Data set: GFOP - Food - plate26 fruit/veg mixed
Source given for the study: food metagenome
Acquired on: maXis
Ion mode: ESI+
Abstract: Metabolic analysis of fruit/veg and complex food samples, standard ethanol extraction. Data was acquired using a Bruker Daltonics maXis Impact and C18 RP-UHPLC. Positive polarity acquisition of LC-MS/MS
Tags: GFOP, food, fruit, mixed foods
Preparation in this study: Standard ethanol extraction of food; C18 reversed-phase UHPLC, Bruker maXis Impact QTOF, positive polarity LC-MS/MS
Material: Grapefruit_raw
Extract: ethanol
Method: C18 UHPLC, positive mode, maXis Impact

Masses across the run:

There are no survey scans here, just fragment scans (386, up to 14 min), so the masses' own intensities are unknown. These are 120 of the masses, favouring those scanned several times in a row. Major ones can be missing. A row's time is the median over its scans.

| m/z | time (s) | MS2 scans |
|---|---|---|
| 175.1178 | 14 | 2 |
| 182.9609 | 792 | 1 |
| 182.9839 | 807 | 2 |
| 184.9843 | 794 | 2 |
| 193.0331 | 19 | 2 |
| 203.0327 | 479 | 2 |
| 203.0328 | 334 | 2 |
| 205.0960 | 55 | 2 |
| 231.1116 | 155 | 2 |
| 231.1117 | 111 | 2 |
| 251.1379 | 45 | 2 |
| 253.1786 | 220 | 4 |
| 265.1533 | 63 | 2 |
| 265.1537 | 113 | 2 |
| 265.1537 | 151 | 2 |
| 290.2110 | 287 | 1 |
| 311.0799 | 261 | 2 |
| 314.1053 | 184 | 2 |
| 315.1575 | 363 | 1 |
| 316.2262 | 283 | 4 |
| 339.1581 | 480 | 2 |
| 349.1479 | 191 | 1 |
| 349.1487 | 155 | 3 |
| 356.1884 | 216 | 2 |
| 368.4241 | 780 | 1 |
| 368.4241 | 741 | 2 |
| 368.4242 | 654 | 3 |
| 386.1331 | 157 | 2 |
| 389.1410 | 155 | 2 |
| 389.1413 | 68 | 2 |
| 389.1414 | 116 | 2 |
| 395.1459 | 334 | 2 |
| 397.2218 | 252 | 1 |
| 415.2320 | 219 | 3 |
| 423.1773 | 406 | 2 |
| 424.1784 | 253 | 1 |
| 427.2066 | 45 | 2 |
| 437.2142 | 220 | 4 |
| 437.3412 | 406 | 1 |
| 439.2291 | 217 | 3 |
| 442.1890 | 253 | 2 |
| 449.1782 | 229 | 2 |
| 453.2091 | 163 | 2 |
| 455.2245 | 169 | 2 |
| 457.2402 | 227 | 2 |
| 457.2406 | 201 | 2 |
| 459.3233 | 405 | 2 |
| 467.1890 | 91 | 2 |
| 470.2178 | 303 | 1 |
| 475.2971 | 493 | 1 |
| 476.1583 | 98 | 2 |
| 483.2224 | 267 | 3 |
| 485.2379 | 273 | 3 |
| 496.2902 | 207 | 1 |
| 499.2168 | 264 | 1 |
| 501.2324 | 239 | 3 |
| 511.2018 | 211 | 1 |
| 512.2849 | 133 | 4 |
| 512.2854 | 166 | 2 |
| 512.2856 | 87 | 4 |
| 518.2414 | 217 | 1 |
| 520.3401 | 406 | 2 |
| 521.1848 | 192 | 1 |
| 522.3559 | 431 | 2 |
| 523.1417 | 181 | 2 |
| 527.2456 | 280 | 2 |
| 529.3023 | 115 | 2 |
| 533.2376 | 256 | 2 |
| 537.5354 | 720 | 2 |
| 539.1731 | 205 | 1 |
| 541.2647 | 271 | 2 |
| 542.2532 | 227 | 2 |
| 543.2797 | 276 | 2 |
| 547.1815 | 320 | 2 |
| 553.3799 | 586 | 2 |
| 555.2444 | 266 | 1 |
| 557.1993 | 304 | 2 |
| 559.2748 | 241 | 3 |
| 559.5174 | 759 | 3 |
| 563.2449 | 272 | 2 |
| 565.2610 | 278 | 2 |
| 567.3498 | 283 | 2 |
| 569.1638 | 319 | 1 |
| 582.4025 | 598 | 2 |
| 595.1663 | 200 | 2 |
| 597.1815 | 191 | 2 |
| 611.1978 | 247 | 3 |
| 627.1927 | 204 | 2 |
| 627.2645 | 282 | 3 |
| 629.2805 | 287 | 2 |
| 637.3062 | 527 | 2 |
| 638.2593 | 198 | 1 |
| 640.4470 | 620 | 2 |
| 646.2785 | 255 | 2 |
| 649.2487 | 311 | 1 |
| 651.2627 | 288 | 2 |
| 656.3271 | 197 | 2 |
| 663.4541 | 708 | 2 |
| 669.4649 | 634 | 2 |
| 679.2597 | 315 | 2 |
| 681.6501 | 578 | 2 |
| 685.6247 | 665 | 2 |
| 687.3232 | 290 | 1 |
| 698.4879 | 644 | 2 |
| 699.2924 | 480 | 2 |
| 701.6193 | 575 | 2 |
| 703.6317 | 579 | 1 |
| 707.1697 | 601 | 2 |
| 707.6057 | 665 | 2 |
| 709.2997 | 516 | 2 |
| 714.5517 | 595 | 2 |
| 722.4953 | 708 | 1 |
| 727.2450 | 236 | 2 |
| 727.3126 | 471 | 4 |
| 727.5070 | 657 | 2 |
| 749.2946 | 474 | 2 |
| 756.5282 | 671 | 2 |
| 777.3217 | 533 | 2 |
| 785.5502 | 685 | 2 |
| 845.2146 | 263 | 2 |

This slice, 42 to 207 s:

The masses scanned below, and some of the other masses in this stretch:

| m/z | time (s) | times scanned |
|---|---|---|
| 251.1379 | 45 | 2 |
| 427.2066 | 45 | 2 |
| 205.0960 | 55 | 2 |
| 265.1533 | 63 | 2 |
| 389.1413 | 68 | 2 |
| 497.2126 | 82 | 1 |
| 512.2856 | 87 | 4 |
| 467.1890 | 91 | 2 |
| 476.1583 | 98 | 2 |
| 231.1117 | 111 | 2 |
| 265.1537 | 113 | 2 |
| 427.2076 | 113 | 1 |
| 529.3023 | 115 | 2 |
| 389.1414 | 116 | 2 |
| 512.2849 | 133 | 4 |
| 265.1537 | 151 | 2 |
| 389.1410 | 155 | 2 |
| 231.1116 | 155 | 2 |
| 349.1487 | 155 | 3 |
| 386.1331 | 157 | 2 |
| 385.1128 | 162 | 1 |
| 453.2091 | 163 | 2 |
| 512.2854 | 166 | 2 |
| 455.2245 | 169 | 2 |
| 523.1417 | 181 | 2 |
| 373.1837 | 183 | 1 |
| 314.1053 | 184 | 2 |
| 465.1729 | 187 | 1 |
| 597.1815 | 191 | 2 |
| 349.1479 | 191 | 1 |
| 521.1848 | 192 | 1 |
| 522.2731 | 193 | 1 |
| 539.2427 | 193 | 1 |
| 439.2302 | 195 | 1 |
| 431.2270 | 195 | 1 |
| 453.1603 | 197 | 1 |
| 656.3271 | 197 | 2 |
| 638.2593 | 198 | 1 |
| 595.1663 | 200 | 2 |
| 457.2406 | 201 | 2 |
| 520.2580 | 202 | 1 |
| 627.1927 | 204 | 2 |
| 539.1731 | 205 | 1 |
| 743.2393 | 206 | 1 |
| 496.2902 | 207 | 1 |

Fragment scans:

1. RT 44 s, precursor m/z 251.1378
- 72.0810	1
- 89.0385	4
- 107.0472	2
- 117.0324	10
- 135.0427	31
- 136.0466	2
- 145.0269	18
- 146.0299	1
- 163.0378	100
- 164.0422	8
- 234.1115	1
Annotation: [M+H]+ of C13H18N2O3, probably Caffeoyl putrescin, NCCCCNC(=O)C=Cc1ccc(O)c(O)c1. Estimated probability 0.88. Likely class: Cinnamic acids and derivatives.
Candidates for C13H18N2O3 [M+H]+, with the chance of each: Caffeoyl putrescin, NCCCCNC(=O)C=Cc1ccc(O)c(O)c1 (0.88); other (0.12)
Peak assignments: m/z 163.0378 C9H7O3+ caffeoyl acylium; m/z 135.0427 C8H7O2+ (piece *C=Cc1ccc(O)c(O)c1); m/z 117.0324 C8H5O+

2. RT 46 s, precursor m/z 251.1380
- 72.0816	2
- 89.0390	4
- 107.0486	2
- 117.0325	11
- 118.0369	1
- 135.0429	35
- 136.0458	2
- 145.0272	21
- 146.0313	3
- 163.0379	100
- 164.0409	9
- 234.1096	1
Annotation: [M+H]+ of C13H18N2O3, probably Caffeoyl putrescin, NCCCCNC(=O)C=Cc1ccc(O)c(O)c1. Estimated probability 0.88. Likely class: Cinnamic acids and derivatives.
Candidates for C13H18N2O3 [M+H]+, with the chance of each: Caffeoyl putrescin, NCCCCNC(=O)C=Cc1ccc(O)c(O)c1 (0.88); other (0.12)
Peak assignments: m/z 163.0379 C9H7O3+ caffeoyl acylium; m/z 135.0429 C8H7O2+ (piece *C=Cc1ccc(O)c(O)c1); m/z 117.0325 C8H5O+

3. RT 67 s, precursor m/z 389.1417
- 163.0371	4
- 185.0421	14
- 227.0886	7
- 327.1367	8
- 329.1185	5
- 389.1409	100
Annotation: C15H26NaO10+; most likely C15H26O10 as [M+Na]+. No structure assigned. This scan alone may not settle the call. Estimated probability 0.91.
Candidates for C15H26O10 [M+Na]+, with the chance of each: CC(C)OC1OC(COC(=O)CC(C)(O)CC(=O)O)C(O)C(O)C1O (0.21); CC(C)OC1OC(CO)C(OC(=O)CC(C)(O)CC(=O)O)C(O)C1O (0.17); other (0.62)
Peak assignments: m/z 389.1409 C15H26NaO10+ precursor; m/z 329.1185 C13H22NaO8+; m/z 327.1367 C14H24NaO7+; m/z 227.0886 C9H16NaO5+

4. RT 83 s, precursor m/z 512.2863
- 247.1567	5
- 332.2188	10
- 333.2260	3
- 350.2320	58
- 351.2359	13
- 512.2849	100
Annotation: C26H42NO9+; most likely C26H41NO9 as [M+H]+. No structure assigned. Estimated probability 0.80.
Peak assignments: m/z 512.2849 C26H42NO9+ precursor; m/z 350.2320 C20H32NO4+; m/z 333.2260 C17H33O6+; m/z 332.2188 C20H30NO3+

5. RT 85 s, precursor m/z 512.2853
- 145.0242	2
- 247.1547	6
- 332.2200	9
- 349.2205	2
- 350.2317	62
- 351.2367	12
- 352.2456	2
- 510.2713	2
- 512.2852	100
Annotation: C26H42NO9+; most likely C26H41NO9 as [M+H]+. No structure assigned. Estimated probability 0.79.
Peak assignments: m/z 512.2852 C26H42NO9+ precursor; m/z 350.2317 C20H32NO4+; m/z 332.2200 C20H30NO3+

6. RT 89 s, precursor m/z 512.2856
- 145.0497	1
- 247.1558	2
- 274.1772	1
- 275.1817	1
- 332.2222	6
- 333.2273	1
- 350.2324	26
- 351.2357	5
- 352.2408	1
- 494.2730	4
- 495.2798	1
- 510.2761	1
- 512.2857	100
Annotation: C26H42NO9+; most likely C26H41NO9 as [M+H]+. No structure assigned. Estimated probability 0.80.
Peak assignments: m/z 512.2857 C26H42NO9+ precursor; m/z 494.2730 C26H40NO8+; m/z 350.2324 C20H32NO4+; m/z 332.2222 C20H30NO3+

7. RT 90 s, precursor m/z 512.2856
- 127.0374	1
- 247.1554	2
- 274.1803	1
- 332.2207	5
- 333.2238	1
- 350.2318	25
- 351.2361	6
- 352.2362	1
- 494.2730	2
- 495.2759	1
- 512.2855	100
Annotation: C26H42NO9+; most likely C26H41NO9 as [M+H]+. No structure assigned. Estimated probability 0.80.
Peak assignments: m/z 512.2855 C26H42NO9+ precursor; m/z 494.2730 C26H40NO8+; m/z 350.2318 C20H32NO4+; m/z 332.2207 C20H30NO3+

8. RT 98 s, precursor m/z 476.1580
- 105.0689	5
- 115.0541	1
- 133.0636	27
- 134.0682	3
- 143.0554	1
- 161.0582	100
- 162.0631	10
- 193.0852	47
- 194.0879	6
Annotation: Best ion formula, uncertain: C20H30NO10S+. Estimated probability 0.69.
Peak assignments: m/z 193.0852 C11H13O3+; m/z 161.0582 C10H9O2+; m/z 133.0636 C9H9O+; m/z 105.0689 C8H9+

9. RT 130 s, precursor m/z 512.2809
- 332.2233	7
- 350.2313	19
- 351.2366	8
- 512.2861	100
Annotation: C26H42NO9+; most likely C26H41NO9 as [M+H]+. No structure assigned. Estimated probability 0.80.
Peak assignments: m/z 512.2861 C26H42NO9+ precursor; m/z 350.2313 C20H32NO4+; m/z 332.2233 C20H30NO3+

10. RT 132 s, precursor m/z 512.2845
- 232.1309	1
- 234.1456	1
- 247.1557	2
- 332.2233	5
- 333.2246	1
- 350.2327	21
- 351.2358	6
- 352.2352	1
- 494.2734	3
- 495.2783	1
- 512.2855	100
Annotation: C26H42NO9+; most likely C26H41NO9 as [M+H]+. No structure assigned. Estimated probability 0.80.
Peak assignments: m/z 512.2855 C26H42NO9+ precursor; m/z 494.2734 C26H40NO8+; m/z 350.2327 C20H32NO4+; m/z 332.2233 C20H30NO3+

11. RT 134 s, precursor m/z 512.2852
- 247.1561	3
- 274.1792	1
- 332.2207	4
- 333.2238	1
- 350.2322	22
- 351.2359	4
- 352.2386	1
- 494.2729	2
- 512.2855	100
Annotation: C26H42NO9+; most likely C26H41NO9 as [M+H]+. No structure assigned. Estimated probability 0.80.
Peak assignments: m/z 512.2855 C26H42NO9+ precursor; m/z 494.2729 C26H40NO8+; m/z 350.2322 C20H32NO4+; m/z 332.2207 C20H30NO3+; m/z 274.1792 C17H24NO2+

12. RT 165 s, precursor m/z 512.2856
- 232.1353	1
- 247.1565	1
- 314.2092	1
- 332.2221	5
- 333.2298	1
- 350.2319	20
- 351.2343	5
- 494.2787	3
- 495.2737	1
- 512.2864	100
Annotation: Best ion formula, uncertain: C26H42NO9+. Estimated probability 0.90.
Peak assignments: m/z 512.2864 C26H42NO9+ precursor; m/z 350.2319 C20H32NO4+; m/z 332.2221 C20H30NO3+; m/z 314.2092 C20H28NO2+

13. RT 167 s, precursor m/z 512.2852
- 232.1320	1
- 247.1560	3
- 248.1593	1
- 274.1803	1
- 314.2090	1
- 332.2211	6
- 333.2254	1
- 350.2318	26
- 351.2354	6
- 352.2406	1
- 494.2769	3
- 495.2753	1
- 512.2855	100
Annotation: C26H42NO9+; most likely C26H41NO9 as [M+H]+. No structure assigned. Estimated probability 0.80.
Peak assignments: m/z 512.2855 C26H42NO9+ precursor; m/z 494.2769 C26H40NO8+; m/z 350.2318 C20H32NO4+; m/z 332.2211 C20H30NO3+

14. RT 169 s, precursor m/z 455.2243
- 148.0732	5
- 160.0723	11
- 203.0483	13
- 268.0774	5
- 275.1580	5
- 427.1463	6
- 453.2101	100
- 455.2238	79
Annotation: Formula candidates: C21H36NaO9+ 0.22. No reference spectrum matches.

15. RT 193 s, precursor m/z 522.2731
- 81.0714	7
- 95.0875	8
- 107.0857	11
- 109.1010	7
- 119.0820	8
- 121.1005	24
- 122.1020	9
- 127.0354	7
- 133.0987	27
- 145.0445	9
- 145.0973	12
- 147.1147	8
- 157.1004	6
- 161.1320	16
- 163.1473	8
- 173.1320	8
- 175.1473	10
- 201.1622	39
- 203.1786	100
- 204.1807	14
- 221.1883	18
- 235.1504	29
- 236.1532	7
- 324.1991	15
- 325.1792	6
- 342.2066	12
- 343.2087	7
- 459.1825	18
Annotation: Losses from the precursor: C6H12O6 to 342.2066. Fragments with one fitting formula: 161.1320 C12H17+, 109.1010 C8H13+, 107.0857 C8H11+. No formula scored well. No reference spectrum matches.

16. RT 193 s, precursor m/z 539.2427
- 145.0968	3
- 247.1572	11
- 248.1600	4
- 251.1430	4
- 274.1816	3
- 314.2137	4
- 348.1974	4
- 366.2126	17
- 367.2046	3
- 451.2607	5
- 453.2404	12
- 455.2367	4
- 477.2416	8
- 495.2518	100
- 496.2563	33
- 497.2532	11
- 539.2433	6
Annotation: Losses from the precursor: CO2 to 495.2518, C3H2O3 to 453.2404. No formula scored well. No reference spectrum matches.

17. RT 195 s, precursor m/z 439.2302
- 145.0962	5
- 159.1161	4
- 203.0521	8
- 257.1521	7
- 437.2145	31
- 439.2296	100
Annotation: Formula candidates: C21H36NaO8+ 0.19. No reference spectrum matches.

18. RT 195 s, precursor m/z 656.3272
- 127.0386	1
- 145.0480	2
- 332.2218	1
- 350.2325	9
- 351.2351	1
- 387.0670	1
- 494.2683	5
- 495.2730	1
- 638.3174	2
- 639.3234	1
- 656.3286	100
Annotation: Losses from the precursor: H2O to 638.3174, C12H20O10 to 332.2218. Formula candidates: C43H46NO5+ 0.22. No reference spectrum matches.

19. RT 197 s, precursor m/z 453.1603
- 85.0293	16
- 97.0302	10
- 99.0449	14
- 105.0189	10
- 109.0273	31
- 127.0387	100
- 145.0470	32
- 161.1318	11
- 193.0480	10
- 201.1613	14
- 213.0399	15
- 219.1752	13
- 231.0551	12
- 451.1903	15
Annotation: C18H29O13+; most likely C18H28O13 as [M+H]+. No structure assigned. Estimated probability 0.89.
Peak assignments: m/z 219.1752 C15H23O+; m/z 213.0399 C9H9O6+; m/z 201.1613 C15H21+; m/z 193.0480 C10H9O4+; m/z 161.1318 C12H17+; m/z 145.0470 C6H9O4+; m/z 127.0387 C6H7O3+; m/z 109.0273 C6H5O2+; m/z 105.0189 C3H5O4+; m/z 99.0449 C5H7O2+; m/z 85.0293 C4H5O2+

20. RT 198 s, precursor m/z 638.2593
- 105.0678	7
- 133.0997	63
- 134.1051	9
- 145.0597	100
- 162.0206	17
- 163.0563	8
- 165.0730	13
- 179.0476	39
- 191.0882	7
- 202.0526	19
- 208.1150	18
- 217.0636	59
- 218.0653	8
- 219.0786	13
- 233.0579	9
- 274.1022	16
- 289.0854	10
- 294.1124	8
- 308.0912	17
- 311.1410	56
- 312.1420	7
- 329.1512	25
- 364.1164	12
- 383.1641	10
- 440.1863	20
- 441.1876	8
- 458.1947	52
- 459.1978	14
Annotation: Losses from the precursor: C6H12O6 to 458.1947. No formula scored well. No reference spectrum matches.

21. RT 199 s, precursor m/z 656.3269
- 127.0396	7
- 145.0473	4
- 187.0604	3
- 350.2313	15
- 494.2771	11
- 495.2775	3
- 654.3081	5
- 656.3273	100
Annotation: Losses from the precursor: C6H10O5 to 494.2771. Formula candidates: C32H50NO13+ 0.15. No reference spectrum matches.

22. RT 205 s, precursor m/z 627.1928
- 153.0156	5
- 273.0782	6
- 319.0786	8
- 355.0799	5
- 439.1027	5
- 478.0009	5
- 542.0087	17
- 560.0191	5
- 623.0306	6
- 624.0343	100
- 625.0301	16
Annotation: C28H35O16+; most likely C28H34O16 as [M+H]+. No structure assigned. Much of the strong signal is not assigned to this ion.

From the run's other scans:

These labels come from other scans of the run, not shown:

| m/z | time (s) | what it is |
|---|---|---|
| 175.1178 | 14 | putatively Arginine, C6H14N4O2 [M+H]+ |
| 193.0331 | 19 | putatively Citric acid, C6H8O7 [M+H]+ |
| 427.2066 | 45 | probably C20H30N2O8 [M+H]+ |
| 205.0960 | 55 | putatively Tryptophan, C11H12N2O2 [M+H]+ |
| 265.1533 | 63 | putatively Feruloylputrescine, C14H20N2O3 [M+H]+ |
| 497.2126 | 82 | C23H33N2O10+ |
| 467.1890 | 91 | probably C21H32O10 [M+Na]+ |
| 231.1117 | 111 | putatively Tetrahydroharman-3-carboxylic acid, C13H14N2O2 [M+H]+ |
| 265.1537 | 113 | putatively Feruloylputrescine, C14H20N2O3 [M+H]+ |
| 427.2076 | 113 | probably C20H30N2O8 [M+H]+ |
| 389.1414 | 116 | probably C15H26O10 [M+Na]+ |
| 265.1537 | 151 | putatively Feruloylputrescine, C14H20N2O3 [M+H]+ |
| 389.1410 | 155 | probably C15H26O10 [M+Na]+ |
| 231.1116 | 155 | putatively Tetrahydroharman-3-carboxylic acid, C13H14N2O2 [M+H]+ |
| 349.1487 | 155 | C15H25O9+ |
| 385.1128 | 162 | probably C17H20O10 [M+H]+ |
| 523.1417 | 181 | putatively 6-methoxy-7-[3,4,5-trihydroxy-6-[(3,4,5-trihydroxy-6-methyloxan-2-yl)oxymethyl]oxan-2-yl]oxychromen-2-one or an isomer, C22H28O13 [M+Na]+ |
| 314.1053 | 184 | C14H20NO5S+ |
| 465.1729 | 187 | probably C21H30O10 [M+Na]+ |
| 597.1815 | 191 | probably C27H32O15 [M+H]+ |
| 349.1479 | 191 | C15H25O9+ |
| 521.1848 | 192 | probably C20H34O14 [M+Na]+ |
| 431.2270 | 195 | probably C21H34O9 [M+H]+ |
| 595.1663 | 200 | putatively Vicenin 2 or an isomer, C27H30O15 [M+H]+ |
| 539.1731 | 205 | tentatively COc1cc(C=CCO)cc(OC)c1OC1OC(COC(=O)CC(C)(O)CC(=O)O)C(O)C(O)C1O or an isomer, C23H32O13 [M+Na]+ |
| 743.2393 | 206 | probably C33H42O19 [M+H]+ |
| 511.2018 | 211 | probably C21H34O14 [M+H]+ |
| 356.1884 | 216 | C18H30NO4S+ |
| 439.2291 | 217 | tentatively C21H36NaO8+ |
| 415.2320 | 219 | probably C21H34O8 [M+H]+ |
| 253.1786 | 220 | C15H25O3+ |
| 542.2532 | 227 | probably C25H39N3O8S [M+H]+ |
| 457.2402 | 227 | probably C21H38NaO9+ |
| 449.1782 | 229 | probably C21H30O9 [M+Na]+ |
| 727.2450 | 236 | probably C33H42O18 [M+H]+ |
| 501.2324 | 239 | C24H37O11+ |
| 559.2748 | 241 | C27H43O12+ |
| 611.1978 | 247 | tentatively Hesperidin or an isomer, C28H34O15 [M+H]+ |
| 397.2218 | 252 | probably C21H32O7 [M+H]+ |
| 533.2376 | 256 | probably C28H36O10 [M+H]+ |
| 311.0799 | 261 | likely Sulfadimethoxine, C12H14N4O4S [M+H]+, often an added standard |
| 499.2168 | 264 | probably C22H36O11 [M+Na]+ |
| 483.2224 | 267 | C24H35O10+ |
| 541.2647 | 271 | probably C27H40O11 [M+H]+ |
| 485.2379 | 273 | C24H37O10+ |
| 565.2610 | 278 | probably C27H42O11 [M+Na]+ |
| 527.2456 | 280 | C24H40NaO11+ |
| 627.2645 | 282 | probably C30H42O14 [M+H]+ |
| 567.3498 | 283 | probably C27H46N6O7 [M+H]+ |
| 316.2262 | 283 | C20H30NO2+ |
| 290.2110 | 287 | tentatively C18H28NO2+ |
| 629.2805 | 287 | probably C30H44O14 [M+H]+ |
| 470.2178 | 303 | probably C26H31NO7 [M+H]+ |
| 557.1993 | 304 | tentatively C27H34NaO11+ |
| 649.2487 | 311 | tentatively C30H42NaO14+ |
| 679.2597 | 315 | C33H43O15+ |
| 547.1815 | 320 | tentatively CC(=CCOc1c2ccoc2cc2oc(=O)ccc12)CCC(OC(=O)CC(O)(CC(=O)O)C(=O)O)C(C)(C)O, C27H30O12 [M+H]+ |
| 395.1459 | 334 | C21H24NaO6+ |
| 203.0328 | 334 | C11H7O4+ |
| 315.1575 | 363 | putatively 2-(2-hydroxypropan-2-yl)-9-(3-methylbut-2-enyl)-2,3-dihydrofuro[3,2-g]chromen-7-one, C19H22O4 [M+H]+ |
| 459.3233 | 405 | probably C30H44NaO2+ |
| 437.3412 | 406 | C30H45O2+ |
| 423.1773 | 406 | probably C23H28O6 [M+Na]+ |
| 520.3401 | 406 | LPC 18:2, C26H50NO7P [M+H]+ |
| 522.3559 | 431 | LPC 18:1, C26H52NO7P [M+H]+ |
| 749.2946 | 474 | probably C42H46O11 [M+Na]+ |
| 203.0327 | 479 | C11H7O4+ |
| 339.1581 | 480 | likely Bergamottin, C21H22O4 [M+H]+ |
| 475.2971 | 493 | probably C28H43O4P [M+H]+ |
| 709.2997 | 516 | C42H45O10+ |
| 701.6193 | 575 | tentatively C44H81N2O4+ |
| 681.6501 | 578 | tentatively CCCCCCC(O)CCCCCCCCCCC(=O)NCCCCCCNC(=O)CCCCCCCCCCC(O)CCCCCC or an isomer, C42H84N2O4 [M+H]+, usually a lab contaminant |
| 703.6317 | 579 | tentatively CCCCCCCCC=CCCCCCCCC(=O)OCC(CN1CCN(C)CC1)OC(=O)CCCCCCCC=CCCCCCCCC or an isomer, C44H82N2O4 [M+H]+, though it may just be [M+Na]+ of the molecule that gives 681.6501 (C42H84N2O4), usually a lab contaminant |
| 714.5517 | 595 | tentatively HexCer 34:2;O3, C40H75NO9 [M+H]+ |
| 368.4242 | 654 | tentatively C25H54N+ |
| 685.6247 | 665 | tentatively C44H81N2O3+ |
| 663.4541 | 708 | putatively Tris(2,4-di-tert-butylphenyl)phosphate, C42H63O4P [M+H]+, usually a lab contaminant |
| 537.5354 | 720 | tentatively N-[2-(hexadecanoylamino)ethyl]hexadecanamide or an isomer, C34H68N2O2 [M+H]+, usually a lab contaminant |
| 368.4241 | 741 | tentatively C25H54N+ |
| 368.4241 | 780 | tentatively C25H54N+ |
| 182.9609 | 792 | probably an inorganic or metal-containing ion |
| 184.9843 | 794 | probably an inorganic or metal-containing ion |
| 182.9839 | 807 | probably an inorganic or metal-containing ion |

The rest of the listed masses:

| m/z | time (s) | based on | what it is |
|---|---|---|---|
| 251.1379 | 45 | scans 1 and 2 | likely Caffeoyl putrescin, C13H18N2O3 [M+H]+ |
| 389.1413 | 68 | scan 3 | probably C15H26O10 [M+Na]+ |
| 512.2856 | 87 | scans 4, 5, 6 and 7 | probably C26H41NO9 [M+H]+ |
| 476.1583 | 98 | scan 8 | tentatively C20H30NO10S+ |
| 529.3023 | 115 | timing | probably [2M+H]+ of the molecule that gives 265.1537 (putatively Feruloylputrescine) |
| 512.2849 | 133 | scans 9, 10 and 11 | probably C26H41NO9 [M+H]+ |
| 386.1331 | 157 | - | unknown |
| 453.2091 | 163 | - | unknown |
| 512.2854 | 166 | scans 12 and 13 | probably C26H41NO9 [M+H]+ |
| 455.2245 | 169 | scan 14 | unknown |
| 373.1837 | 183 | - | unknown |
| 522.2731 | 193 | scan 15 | unknown |
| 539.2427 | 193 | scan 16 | unknown |
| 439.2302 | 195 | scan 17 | unknown |
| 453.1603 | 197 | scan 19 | probably C18H28O13 [M+H]+ |
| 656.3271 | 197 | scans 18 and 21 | unknown |
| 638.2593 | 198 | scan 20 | unknown |
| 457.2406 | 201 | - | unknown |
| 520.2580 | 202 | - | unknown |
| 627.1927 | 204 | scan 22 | probably C28H34O16 [M+H]+ (the spectrum may be mixed) |
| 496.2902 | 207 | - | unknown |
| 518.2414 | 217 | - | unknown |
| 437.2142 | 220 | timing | probably [M+Na]+ of the molecule that gives 415.2320 (C21H34O8) |
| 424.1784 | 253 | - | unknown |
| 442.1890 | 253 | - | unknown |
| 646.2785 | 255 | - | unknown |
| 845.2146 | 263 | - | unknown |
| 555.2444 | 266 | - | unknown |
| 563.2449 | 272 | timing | probably [M+Na]+ of the molecule that gives 541.2647 (C27H40O11) |
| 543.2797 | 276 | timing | probably [M+H]+ of the molecule that gives 565.2610 (C27H42O11) |
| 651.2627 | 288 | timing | probably [M+Na]+ of the molecule that gives 629.2805 (C30H44O14) |
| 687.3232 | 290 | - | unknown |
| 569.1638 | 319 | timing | probably [M+Na]+ of the molecule that gives 547.1815 (C27H30O12) |
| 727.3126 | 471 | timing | probably [M+H]+ of the molecule that gives 749.2946 (C42H46O11) |
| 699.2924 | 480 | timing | probably [2M+Na]+ of the molecule that gives 339.1581 (likely Bergamottin) |
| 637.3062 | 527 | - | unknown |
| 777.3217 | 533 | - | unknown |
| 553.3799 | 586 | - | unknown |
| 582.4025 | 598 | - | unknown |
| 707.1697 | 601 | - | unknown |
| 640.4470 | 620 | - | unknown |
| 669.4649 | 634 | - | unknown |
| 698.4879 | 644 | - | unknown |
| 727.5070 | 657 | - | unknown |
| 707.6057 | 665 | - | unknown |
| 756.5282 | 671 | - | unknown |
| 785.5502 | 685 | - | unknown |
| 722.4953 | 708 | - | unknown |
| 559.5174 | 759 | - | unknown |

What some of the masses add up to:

- At 113 s, 2 masses probably come from one molecule, putatively Feruloylputrescine (C14H20N2O3): 265.1537 [M+H]+ and 529.3023 [2M+H]+.
- At 219 s, 2 masses probably come from one molecule, C21H34O8: 415.2320 [M+H]+ and 437.2142 [M+Na]+.
- At 271 s, 2 masses probably come from one molecule, C27H40O11: 541.2647 [M+H]+ and 563.2449 [M+Na]+.
- At 278 s, 2 masses probably come from one molecule, C27H42O11: 565.2610 [M+Na]+ and 543.2797 [M+H]+.
- At 287 s, 2 masses probably come from one molecule, C30H44O14: 629.2805 [M+H]+ and 651.2627 [M+Na]+.
- At 320 s, 2 masses probably come from one molecule, tentatively CC(=CCOc1c2ccoc2cc2oc(=O)ccc12)CCC(OC(=O)CC(O)(CC(=O)O)C(=O)O)C(C)(C)O (C27H30O12): 547.1815 [M+H]+ and 569.1638 [M+Na]+.
- At 474 s, 2 masses probably come from one molecule, C42H46O11: 749.2946 [M+Na]+ and 727.3126 [M+H]+.
- At 480 s, 2 masses probably come from one molecule, likely Bergamottin (C21H22O4): 339.1581 [M+H]+ and 699.2924 [2M+Na]+.